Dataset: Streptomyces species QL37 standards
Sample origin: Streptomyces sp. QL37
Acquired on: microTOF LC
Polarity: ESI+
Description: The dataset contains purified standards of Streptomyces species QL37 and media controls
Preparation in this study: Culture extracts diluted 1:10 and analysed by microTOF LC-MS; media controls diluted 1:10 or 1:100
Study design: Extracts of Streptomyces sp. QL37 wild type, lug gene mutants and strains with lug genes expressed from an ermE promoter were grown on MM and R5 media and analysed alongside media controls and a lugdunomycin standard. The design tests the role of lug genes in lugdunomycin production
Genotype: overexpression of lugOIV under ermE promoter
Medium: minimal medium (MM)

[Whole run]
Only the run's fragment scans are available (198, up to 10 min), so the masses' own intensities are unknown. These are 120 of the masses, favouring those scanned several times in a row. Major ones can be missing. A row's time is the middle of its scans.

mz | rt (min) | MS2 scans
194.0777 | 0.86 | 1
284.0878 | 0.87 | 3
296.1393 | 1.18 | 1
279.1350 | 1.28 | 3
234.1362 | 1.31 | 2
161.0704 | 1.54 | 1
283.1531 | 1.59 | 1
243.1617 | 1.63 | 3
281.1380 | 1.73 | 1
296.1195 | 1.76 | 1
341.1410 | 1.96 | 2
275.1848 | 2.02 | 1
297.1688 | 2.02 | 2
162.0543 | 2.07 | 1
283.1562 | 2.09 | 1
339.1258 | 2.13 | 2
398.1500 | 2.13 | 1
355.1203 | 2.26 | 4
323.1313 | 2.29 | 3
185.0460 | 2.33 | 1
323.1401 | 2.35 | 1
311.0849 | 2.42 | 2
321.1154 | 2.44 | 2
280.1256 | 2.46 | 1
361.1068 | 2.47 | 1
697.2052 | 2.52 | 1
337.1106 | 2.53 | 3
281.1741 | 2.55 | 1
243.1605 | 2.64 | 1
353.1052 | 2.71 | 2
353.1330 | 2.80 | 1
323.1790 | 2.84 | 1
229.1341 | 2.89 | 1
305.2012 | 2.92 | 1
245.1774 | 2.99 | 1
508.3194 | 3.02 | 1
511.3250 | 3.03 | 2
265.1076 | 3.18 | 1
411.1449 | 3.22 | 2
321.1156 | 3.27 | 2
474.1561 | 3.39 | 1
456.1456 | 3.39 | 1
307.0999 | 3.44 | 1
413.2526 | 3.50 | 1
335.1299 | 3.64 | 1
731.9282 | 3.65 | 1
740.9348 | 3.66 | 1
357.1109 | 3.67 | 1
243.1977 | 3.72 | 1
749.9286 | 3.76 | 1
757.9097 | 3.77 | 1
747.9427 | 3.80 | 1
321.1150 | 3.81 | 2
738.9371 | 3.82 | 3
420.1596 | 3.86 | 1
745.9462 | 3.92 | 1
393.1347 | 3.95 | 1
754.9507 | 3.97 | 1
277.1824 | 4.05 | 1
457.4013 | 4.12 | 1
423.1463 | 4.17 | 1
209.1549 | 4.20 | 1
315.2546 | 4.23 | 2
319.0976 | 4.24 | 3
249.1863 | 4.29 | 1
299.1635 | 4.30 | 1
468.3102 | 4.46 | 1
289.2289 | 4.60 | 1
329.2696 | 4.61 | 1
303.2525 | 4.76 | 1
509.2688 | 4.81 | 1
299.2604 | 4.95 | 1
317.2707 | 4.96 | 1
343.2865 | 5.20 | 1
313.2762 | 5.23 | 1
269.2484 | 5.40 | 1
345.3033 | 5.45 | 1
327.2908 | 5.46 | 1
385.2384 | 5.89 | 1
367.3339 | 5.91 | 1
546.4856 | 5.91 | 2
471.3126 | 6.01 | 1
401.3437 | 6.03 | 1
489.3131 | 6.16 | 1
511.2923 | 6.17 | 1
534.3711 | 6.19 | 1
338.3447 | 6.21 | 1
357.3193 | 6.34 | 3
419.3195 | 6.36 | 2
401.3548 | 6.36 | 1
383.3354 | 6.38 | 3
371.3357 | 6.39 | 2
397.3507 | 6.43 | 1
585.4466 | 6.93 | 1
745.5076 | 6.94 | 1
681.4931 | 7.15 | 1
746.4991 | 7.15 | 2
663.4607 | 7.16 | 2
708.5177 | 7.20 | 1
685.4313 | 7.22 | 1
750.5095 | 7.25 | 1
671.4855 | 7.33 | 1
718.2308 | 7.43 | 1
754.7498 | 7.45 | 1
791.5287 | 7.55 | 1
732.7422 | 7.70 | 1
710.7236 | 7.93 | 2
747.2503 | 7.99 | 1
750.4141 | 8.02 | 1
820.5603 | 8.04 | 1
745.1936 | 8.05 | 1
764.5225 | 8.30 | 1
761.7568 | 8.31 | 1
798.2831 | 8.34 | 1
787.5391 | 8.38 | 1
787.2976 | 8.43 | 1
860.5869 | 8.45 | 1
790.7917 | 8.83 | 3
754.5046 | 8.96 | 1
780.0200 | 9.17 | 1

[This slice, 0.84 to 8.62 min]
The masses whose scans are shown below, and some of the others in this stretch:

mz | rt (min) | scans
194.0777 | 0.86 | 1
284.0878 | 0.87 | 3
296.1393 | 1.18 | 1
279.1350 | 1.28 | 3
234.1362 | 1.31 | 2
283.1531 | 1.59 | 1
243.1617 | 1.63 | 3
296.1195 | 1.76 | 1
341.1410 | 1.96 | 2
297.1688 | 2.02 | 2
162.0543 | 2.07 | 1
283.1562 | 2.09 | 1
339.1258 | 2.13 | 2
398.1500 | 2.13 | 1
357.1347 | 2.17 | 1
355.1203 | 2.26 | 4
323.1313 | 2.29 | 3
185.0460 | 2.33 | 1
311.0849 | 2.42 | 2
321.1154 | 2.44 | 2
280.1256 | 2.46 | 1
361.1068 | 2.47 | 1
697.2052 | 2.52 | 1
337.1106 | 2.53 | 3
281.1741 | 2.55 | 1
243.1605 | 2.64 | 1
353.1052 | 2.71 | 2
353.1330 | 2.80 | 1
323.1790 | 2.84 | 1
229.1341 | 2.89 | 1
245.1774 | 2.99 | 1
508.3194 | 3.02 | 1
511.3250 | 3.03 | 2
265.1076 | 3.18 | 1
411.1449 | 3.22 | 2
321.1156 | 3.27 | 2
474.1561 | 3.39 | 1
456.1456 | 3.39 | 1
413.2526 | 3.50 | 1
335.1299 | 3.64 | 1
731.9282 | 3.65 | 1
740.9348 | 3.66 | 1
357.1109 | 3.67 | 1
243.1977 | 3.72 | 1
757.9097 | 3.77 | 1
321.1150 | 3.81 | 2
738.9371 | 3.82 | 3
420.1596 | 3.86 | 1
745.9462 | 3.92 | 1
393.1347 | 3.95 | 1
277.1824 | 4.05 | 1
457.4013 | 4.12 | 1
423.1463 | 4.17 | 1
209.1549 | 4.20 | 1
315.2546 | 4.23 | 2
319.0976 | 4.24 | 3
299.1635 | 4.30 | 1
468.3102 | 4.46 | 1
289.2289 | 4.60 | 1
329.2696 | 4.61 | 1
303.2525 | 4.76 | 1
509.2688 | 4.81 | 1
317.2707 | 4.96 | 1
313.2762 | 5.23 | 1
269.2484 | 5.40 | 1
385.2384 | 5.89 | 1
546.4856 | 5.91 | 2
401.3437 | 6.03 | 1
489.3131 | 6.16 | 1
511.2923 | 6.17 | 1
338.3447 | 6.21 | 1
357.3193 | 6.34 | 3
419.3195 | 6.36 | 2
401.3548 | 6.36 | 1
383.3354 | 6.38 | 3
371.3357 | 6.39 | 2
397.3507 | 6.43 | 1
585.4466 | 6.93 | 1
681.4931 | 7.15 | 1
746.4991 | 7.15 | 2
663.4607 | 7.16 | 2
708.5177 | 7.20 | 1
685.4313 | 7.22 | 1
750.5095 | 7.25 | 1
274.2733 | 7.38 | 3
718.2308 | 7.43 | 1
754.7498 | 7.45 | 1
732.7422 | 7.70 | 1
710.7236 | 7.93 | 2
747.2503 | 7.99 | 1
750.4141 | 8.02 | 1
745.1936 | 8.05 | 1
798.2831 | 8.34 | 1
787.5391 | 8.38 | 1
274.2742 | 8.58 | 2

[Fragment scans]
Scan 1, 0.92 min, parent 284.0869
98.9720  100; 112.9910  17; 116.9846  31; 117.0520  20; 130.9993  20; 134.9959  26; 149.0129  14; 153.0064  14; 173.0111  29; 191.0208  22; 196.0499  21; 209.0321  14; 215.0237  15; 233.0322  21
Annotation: Probably not a sample metabolite as such: calcium adduct ion, CaC17H17Na+. Estimated probability 0.61.

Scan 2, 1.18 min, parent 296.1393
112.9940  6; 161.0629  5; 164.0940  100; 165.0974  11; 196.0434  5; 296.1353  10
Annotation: Best ion formula, uncertain: C12H18N5O4+. A better scan would help confirm this. Estimated probability 0.70.
Annotated peaks: 296.1353 C12H18N5O4+ (precursor); 164.0940 C7H10N5+

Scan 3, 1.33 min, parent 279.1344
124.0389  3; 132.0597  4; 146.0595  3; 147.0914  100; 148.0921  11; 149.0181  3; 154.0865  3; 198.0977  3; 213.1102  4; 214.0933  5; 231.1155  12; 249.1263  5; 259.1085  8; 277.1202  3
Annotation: Best ion formula, uncertain: C14H19N2O4+. Estimated probability 0.54.
Candidates for C14H18N2O4 [M+H]+, with the chance of each: 0.46 alpha-ribazole, Cc1cc2ncn(C3OC(CO)C(O)C3O)c2cc1C; 0.54 other
Annotated peaks: 213.1102 C11H17O4+; 147.0914 C9H11N2+

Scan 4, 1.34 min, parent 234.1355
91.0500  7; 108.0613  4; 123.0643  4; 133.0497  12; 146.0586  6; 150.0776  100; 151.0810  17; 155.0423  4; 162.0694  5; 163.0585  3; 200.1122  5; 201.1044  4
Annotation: C11H16N5O+; most likely C11H15N5O as [M+H]+. No structure assigned. A better scan would help confirm this. Estimated probability 0.91.
Candidates for C11H15N5O [M+H]+, with the chance of each: 0.29 2-methyl-4-[(9-methylpurin-6-yl)amino]but-2-en-1-ol, CC(=CCNc1ncnc2c1ncn2C)CO; 0.04 2-methyl-4-[(7-methylpurin-6-yl)amino]but-2-en-1-ol, CC(=CCNc1ncnc2ncn(C)c12)CO; 0.04 CC(=CCNc1ncn(C)c2ncnc1-2)CO (in silico); 0.63 other
Annotated peaks: 150.0776 C6H8N5+; 133.0497 C6H5N4+

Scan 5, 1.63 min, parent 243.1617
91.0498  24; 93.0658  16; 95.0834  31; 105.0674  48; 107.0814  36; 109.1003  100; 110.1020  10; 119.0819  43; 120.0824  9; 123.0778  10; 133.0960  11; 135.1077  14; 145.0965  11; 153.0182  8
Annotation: Best ion formula, uncertain: C13H23O4+. Much of the strong signal is not assigned to this ion.

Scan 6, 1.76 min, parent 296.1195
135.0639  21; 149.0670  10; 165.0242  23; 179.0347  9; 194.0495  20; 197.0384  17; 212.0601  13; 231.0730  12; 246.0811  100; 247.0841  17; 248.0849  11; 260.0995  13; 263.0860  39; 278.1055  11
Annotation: Best ion formula, uncertain: C12H18N5O2S+. Estimated probability 0.61.
Annotated peaks: 278.1055 C12H16N5OS+; 260.0995 C12H14N5S+; 246.0811 C11H12N5S+; 212.0601 C7H10N5OS+; 197.0384 C8H9N2O2S+; 194.0495 C7H8N5S+

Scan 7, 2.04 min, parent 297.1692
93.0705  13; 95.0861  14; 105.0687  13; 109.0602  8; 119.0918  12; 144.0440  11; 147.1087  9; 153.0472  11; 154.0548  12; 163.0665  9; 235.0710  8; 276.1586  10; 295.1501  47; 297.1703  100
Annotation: Small ions: 95.0861 C7H11+, 93.0705 C7H9+.

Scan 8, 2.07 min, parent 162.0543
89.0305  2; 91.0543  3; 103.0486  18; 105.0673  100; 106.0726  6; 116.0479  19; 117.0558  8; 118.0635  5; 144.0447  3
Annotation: Precursor loses CH2O2 to 116.0479.

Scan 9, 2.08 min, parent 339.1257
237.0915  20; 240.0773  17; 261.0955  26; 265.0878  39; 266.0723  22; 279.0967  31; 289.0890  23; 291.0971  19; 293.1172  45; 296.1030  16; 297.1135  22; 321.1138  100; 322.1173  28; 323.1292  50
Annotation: C20H19O5+; most likely C20H18O5 as [M+H]+. No structure assigned. Estimated probability 0.77.
Candidates for C20H18O5 [M+H]+, with the chance of each: 0.04 COc1cccc2c1C1Oc3ccc4c(c3C2O1)C(=O)CC(C)(O)C4; 0.03 12-deoxo-12-hydroxy-8-O-methyltetrangomycin, COc1cccc2c1C(=O)c1ccc3c(c1C2O)C(=O)CC(C)(O)C3; 0.03 Donghaecyclinone A, COc1cccc2c1C1Oc3ccc4c(c3C2O1)C(=O)CC(C)C4O; 0.90 other
Annotated peaks: 321.1138 C20H17O4+; 297.1135 C18H17O4+; 293.1172 C19H17O3+; 289.0890 C19H13O3+; 265.0878 C17H13O3+; 237.0915 C16H13O2+

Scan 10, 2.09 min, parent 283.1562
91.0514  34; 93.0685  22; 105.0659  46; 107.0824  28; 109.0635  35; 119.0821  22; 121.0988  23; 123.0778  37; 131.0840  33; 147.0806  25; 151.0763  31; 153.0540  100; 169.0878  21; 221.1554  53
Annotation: C15H23O5+; most likely C15H22O5 as [M+H]+. No structure assigned. Estimated probability 0.82.
Annotated peaks: 221.1554 C14H21O2+; 169.0878 C9H13O3+; 153.0540 C8H9O3+; 151.0763 C9H11O2+; 147.0806 C10H11O+; 131.0840 C10H11+; 109.0635 C7H9O+; 93.0685 C7H9+

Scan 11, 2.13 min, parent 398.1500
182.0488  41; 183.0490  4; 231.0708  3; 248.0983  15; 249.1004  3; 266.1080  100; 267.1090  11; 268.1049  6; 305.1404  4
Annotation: [M+H]+ of C16H23N5O5S; best candidate, uncertain: 2-Methylthioribosyl-trans-zeatin, CSc1nc(NCC=C(C)CO)c2ncn(C3OC(CO)C(O)C3O)c2n1. Estimated probability 0.70.
Candidates for C16H23N5O5S [M+H]+, with the chance of each: 0.70 2-Methylthioribosyl-trans-zeatin, CSc1nc(NCC=C(C)CO)c2ncn(C3OC(CO)C(O)C3O)c2n1; 0.30 other
Annotated peaks: 266.1080 C11H16N5OS+

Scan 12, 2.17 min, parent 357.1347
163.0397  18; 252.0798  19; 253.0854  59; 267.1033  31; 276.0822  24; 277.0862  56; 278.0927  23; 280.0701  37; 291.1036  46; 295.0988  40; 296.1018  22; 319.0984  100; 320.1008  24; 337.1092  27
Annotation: Composition C20H21O6+; not identified further. Estimated probability 0.99.
Annotated peaks: 295.0988 C18H15O4+; 291.1036 C19H15O3+; 277.0862 C18H13O3+; 267.1033 C17H15O3+; 253.0854 C16H13O3+; 163.0397 C9H7O3+

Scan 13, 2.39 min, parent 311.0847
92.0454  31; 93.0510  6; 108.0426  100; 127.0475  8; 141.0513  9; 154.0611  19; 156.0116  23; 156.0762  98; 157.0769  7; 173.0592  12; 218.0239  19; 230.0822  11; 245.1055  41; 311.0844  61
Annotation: Likely Sulfadimethoxine, COc1cc(NS(=O)(=O)c2ccc(N)cc2)nc(OC)n1 (C12H14N4O4S, [M+H]+). Estimated probability 0.77. Class: Benzene and substituted derivatives.
Candidates for C12H14N4O4S [M+H]+, with the chance of each: 0.77 Sulfadimethoxine, COc1cc(NS(=O)(=O)c2ccc(N)cc2)nc(OC)n1; 0.09 sulphamoprine, COc1cc(OC)nc(NS(=O)(=O)c2ccc(N)cc2)n1; 0.05 Sulfadoxine, COc1ncnc(NS(=O)(=O)c2ccc(N)cc2)c1OC; 0.09 other
Annotated peaks: 311.0844 C12H15N4O4S+ (precursor); 245.1055 C12H13N4O2+; 218.0239 C6H8N3O4S+; 156.0762 C6H10N3O2+; 156.0116 C6H6NO2S+; 154.0611 C6H8N3O2+

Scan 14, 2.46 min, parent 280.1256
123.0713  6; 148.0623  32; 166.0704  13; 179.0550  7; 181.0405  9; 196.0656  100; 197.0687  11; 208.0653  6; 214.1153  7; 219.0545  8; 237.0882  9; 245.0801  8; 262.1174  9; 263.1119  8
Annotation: C12H18N5OS+; most likely C12H17N5OS as [M+H]+. No structure assigned. Estimated probability 0.87. Class: Imidazopyrimidines. A better scan would help confirm this.
Annotated peaks: 208.0653 C8H10N5S+; 196.0656 C7H10N5S+; 148.0623 C6H6N5+

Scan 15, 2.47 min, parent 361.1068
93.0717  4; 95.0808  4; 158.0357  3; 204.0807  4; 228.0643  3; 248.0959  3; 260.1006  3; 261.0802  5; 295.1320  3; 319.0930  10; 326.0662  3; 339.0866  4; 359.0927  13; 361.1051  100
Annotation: Composition C20H18NaO5+; not identified further. Another ion of the same compound would help confirm this.

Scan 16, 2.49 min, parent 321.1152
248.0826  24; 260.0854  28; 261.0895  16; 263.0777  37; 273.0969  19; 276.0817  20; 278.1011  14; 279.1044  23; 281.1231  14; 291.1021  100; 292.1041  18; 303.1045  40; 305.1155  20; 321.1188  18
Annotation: Best ion formula, uncertain: C20H17O4+. Estimated probability 0.63.
Annotated peaks: 303.1045 C20H15O3+; 291.1021 C19H15O3+; 279.1044 C18H15O3+; 261.0895 C18H13O2+

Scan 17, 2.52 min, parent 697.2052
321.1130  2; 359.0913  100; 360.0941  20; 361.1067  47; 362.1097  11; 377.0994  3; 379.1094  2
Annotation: Formula candidates: C31H37O18+ 0.39.

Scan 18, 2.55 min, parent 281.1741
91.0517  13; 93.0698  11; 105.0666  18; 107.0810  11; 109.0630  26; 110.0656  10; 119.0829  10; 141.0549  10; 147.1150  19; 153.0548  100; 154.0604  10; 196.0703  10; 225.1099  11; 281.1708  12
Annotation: Best ion formula, uncertain: C16H25O4+. A better scan would help confirm this. Estimated probability 0.77.
Annotated peaks: 225.1099 C12H17O4+; 153.0548 C8H9O3+; 147.1150 C11H15+; 141.0549 C7H9O3+; 109.0630 C7H9O+; 93.0698 C7H9+

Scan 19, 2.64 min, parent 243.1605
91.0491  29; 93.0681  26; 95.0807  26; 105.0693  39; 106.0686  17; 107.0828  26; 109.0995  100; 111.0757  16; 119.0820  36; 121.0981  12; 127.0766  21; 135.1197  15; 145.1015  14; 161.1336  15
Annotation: Best ion formula, uncertain: C13H23O4+. Estimated probability 0.54.
Annotated peaks: 161.1336 C12H17+; 145.1015 C11H13+; 127.0766 C7H11O2+; 109.0995 C8H13+; 105.0693 C8H9+; 93.0681 C7H9+

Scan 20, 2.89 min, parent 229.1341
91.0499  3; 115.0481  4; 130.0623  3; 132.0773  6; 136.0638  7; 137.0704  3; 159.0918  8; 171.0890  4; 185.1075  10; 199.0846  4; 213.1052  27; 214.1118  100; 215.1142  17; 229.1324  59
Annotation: Formula candidates: C14H17N2O+ 0.73. The first would be C14H16N2O as [M+H]+. Assuming C14H17N2O+: peaks explained: 199.0846 C12H11N2O+, 185.1075 C12H13N2+, 159.0918 C10H11N2+.

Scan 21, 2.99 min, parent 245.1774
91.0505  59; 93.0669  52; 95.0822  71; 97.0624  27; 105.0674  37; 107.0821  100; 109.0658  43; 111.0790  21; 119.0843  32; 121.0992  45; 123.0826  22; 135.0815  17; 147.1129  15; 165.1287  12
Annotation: Composition C13H25O4+; not identified further. Another ion of the same compound would help confirm this. Much of the strong signal is not assigned to this ion.

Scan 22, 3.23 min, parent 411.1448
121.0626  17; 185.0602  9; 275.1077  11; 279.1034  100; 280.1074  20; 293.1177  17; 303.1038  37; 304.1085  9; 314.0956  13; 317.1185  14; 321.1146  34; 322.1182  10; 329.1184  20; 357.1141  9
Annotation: Formula candidates: C21H24NaO7+ 0.14. Precursor loses C5H8O4 to 279.1034.

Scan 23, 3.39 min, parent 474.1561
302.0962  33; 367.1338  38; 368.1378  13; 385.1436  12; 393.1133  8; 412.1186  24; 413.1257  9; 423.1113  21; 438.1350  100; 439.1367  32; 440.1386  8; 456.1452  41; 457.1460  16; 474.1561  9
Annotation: Putatively Lugdunomycin (C27H23NO7, [M+H]+): COc1cccc2c1C(O)C13CC(O)CC1(C(=O)NC3=O)C21Oc2cc(C)cc3ccc(O)c1c23.
Annotated peaks: 474.1561 C27H24NO7+ (precursor); 456.1452 C27H22NO6+; 438.1350 C27H20NO5+; 412.1186 C25H18NO5+; 393.1133 C26H17O4+; 385.1436 C25H21O4+; 367.1338 C25H19O3+

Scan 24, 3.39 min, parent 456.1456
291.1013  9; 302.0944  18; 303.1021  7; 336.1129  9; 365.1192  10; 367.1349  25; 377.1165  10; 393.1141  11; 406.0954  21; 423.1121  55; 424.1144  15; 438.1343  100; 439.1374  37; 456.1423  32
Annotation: Appears at about the same time as scan 23, and the two masses fit one molecule, C27H23NO7, as [M+H]+ there and [M+H-H2O]+ here. Going by this scan only: Formula candidates: C19H26N3O8S+ 0.39. Precursor loses H2O to 438.1343.

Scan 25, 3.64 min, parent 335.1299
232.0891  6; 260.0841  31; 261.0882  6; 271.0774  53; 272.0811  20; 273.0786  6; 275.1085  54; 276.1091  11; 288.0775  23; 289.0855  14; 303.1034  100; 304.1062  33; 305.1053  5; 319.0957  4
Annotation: C21H19O4+; most likely C21H18O4 as [M+H]+. No structure assigned. Estimated probability 0.78.
Annotated peaks: 319.0957 C20H15O4+; 303.1034 C20H15O3+; 289.0855 C19H13O3+; 275.1085 C19H15O2+; 271.0774 C19H11O2+

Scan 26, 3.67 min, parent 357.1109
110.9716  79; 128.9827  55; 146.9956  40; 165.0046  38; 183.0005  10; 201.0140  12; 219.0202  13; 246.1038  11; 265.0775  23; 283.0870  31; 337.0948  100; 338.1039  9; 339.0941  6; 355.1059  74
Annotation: Appears at about the same time as scan 25, and together they fit one molecule, C21H18O4, as [M+H]+ there and [M+Na]+ here. So this ion is probably C21H18NaO4+.

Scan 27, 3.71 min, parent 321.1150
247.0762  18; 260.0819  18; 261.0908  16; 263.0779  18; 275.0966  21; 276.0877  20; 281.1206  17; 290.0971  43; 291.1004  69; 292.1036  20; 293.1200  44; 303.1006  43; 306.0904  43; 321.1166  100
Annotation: Precursor loses H2O to 303.1006, CO to 293.1200, CH2O to 291.1004, C2H4O2 to 261.0908.

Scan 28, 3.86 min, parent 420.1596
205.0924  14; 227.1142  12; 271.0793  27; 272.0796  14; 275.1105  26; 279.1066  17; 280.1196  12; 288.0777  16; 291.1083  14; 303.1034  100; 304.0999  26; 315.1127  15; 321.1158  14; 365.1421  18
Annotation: Formula candidates: C20H23FN3O6+ 0.84; C20H26N3O5S+ 0.12. The first would be C20H22FN3O6 as [M+H]+. Assuming C20H23FN3O6+: assigned ions: 365.1421 C19H22FO6+, 321.1158 C17H18FO5+, 315.1127 C17H16FN2O3+, 303.1034 C17H16FO4+, 272.0796 C17H10N3O+.

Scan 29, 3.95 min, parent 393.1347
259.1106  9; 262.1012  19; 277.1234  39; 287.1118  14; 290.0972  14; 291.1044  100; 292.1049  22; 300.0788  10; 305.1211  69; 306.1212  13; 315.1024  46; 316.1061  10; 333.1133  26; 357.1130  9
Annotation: Best ion formula, uncertain: C23H21O6+. Estimated probability 0.77.
Annotated peaks: 357.1130 C23H17O4+; 333.1133 C21H17O4+; 315.1024 C21H15O3+; 291.1044 C19H15O3+; 277.1234 C19H17O2+; 259.1106 C19H15O+

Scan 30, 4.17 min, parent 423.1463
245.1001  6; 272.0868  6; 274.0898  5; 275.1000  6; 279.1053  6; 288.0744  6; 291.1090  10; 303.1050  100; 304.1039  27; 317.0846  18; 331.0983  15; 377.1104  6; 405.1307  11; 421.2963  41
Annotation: C24H23O7+; most likely C24H22O7 as [M+H]+. No structure assigned. A better scan would help confirm this. Estimated probability 0.78.
Annotated peaks: 405.1307 C24H21O6+; 331.0983 C21H15O4+; 303.1050 C20H15O3+

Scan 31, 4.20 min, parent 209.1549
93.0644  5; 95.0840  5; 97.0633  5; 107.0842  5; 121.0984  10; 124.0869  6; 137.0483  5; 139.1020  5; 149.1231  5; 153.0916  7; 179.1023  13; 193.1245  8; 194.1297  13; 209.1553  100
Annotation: Best ion formula, uncertain: C13H21O2+. A better scan would help confirm this.

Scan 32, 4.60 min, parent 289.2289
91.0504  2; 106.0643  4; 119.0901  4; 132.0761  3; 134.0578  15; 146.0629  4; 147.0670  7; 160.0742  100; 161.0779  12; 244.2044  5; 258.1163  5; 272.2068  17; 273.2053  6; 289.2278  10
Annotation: C18H29N2O+; most likely C18H28N2O as [M+H]+. No structure assigned. Estimated probability 0.74.
Annotated peaks: 289.2278 C18H29N2O+ (precursor); 244.2044 C17H26N+; 160.0742 C10H10NO+

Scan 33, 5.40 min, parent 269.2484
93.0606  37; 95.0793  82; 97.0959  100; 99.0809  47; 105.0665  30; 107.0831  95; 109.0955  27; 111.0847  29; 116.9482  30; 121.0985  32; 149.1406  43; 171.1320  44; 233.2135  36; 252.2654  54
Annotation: Best ion formula, uncertain: C17H33O2+. A better scan would help confirm this. Much of the strong signal is not assigned to this ion.

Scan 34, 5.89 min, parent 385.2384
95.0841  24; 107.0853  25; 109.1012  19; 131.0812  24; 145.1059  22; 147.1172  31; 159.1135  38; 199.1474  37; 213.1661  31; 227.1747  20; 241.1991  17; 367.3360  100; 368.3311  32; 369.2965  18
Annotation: Best ion formula, uncertain: C24H33O4+. The call may need more than this one scan. Much of the strong signal is not assigned to this ion.

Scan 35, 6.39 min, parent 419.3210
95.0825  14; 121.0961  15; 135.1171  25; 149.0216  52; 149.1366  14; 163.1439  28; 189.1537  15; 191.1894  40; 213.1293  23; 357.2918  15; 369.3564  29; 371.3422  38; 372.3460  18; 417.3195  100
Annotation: Best ion formula, uncertain: C26H43O4+. A better scan would help confirm this.

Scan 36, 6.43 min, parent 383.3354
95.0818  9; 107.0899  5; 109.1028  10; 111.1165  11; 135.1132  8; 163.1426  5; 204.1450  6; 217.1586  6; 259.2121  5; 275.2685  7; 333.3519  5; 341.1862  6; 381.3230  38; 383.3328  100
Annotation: Small ions: 163.1426 C7H19N2O2+, 111.1165 C8H15+, 109.1028 C8H13+.

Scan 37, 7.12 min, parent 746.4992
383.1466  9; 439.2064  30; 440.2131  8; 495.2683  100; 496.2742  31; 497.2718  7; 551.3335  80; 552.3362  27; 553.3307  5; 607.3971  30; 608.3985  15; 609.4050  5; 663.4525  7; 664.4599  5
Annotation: Formula candidates: C39H73NO10P+ 0.29.

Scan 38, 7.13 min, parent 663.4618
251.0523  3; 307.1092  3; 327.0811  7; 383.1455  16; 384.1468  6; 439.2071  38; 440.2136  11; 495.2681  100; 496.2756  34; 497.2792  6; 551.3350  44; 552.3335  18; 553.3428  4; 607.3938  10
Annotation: Likely Tris(2,4-di-tert-butylphenyl)phosphate, CC(C)(C)c1ccc(OP(=O)(Oc2ccc(C(C)(C)C)cc2C(C)(C)C)Oc2ccc(C(C)(C)C)cc2C(C)(C)C)c(C(C)(C)C)c1 (C42H63O4P, [M+H]+). Estimated probability 0.83. Class: Organic phosphoric acids and derivatives.
Candidates for C42H63O4P [M+H]+, with the chance of each: 0.83 Tris(2,4-di-tert-butylphenyl)phosphate, CC(C)(C)c1ccc(OP(=O)(Oc2ccc(C(C)(C)C)cc2C(C)(C)C)Oc2ccc(C(C)(C)C)cc2C(C)(C)C)c(C(C)(C)C)c1; 0.17 other
Annotated peaks: 607.3938 C38H56O4P+; 495.2681 C30H40O4P+; 439.2071 C26H32O4P+

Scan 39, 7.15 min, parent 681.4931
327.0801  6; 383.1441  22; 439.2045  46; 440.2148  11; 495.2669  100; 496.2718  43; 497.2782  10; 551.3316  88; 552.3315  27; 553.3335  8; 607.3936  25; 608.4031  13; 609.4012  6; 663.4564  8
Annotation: Likely Tris(2,4-di-tert-butylphenyl)phosphate, CC(C)(C)c1ccc(OP(=O)(Oc2ccc(C(C)(C)C)cc2C(C)(C)C)Oc2ccc(C(C)(C)C)cc2C(C)(C)C)c(C(C)(C)C)c1 (C42H63O4P, [M+NH4]+). The selected precursor is its M+1 isotope peak. Estimated probability 0.71.

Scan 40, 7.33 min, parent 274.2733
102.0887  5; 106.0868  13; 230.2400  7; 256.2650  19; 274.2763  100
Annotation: [M+H]+ of C16H35NO2; a weak lead is Lauryldiethanolamine, CCCCCCCCCCCCN(CCO)CCO or something close to it. Estimated probability 0.63.
Annotated peaks: 274.2763 C16H36NO2+ (precursor); 256.2650 C16H34NO+; 106.0868 C4H12NO2+

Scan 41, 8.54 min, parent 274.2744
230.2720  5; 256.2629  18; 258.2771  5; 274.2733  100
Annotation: Best ion formula, uncertain: C16H36NO2+. Estimated probability 0.81.
Annotated peaks: 274.2733 C16H36NO2+ (precursor); 256.2629 C16H34NO+

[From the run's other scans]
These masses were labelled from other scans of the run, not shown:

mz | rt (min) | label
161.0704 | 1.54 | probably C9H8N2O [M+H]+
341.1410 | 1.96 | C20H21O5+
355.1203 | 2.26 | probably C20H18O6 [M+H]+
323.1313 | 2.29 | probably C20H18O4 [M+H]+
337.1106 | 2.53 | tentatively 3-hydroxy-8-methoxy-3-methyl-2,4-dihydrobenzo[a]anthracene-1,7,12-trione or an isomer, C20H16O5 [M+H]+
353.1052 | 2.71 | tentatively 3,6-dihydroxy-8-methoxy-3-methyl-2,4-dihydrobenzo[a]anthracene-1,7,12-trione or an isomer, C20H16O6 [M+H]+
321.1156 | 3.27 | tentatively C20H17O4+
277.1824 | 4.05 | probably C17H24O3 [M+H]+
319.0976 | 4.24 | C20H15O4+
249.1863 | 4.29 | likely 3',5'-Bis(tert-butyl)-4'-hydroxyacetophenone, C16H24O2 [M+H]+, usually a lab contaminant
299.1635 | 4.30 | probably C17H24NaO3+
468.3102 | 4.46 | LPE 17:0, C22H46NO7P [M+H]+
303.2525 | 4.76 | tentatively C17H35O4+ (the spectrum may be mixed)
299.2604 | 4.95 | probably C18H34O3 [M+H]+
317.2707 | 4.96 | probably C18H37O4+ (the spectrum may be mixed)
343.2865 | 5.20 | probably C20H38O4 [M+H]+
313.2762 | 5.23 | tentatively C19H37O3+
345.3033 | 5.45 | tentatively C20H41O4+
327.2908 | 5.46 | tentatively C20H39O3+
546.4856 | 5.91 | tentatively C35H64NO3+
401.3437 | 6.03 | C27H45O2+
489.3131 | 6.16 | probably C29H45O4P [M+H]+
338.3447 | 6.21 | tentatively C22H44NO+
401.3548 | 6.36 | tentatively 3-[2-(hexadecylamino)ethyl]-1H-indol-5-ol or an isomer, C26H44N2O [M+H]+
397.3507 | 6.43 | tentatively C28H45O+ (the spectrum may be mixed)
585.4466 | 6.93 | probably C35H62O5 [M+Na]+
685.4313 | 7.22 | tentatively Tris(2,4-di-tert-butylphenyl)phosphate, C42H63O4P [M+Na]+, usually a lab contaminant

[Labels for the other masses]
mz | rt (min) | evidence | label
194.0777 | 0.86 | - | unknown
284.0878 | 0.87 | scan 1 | probably a calcium adduct ion
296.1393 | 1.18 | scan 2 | tentatively C12H18N5O4+
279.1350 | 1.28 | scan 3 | tentatively C14H19N2O4+
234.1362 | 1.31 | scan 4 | probably C11H15N5O [M+H]+
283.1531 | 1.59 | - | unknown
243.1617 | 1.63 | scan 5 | tentatively C13H23O4+ (the spectrum may be mixed)
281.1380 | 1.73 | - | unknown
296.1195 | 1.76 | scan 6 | tentatively C12H18N5O2S+
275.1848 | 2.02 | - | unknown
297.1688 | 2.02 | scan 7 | unknown
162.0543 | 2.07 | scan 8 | unknown
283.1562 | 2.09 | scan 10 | probably C15H22O5 [M+H]+
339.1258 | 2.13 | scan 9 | probably C20H18O5 [M+H]+
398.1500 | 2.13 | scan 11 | tentatively 2-Methylthioribosyl-trans-zeatin, C16H23N5O5S [M+H]+
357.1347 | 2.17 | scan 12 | C20H21O6+
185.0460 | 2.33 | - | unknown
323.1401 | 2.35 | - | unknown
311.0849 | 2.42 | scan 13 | likely Sulfadimethoxine, C12H14N4O4S [M+H]+, often an added standard
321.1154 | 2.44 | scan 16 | tentatively C20H17O4+
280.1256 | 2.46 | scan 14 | probably C12H17N5OS [M+H]+
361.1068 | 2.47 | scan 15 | probably C20H18NaO5+
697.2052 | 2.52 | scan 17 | unknown
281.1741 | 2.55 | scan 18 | tentatively C16H25O4+
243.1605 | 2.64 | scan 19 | tentatively C13H23O4+
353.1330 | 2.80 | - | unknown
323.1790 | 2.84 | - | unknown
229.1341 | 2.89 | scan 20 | unknown
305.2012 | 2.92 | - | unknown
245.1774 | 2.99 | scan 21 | probably C13H25O4+ (the spectrum may be mixed)
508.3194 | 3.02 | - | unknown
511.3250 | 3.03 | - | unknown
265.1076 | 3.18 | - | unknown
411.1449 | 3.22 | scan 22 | unknown
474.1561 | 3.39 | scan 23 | putatively Lugdunomycin, C27H23NO7 [M+H]+
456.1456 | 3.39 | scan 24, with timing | probably [M+H-H2O]+ of the molecule that gives 474.1561 (putatively Lugdunomycin)
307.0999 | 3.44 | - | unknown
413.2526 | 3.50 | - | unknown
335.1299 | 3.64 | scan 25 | probably C21H18O4 [M+H]+
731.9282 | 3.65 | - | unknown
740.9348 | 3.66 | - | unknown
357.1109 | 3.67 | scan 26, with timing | probably [M+Na]+ of the molecule that gives 335.1299 (C21H18O4)
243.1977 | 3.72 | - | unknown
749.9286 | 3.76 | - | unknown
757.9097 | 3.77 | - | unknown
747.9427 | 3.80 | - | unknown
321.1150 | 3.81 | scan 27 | unknown
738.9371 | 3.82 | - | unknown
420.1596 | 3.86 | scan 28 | unknown
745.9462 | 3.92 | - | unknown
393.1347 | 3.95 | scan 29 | tentatively C23H21O6+
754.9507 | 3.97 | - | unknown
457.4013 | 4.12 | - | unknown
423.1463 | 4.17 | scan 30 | probably C24H22O7 [M+H]+
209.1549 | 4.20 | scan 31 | tentatively C13H21O2+
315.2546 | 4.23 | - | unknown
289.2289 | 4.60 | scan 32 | probably C18H28N2O [M+H]+
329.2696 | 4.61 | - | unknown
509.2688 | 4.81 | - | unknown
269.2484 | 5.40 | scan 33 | tentatively C17H33O2+ (the spectrum may be mixed)
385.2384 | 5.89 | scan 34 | tentatively C24H33O4+ (the spectrum may be mixed)
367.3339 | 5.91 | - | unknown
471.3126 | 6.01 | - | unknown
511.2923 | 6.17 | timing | probably [M+Na]+ of the molecule that gives 489.3131 (C29H45O4P)
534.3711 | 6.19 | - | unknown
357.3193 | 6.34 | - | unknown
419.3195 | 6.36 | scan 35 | tentatively C26H43O4+
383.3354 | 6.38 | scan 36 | unknown
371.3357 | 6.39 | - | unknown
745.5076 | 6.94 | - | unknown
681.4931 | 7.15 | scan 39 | perhaps an isotope peak of C42H67NO4P+
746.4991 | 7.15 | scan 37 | unknown
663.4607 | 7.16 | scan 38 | likely Tris(2,4-di-tert-butylphenyl)phosphate, C42H63O4P [M+H]+, usually a lab contaminant
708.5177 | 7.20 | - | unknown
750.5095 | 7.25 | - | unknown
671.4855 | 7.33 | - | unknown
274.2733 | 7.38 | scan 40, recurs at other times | tentatively Lauryldiethanolamine or an isomer, C16H35NO2 [M+H]+, usually a lab contaminant (perhaps background, or a peak's tail)
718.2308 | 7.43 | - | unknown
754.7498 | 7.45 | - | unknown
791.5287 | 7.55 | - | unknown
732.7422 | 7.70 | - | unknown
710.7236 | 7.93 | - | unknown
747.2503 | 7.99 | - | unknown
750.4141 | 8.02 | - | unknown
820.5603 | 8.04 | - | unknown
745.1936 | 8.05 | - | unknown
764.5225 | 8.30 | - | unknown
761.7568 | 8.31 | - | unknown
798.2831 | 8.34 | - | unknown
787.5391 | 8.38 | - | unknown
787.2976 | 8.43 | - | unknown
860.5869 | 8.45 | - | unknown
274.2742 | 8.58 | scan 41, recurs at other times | tentatively C16H36NO2+ (perhaps background, or a peak's tail)
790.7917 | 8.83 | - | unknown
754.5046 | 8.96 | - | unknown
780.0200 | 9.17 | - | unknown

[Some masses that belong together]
- At 3.39 min, 2 masses probably come from one molecule, putatively Lugdunomycin (C27H23NO7): 474.1561 [M+H]+ and 456.1456 [M+H-H2O]+.
- At 3.64 min, 2 masses probably come from one molecule, C21H18O4: 335.1299 [M+H]+ and 357.1109 [M+Na]+.
- At 6.16 min, 2 masses probably come from one molecule, C29H45O4P: 489.3131 [M+H]+ and 511.2923 [M+Na]+.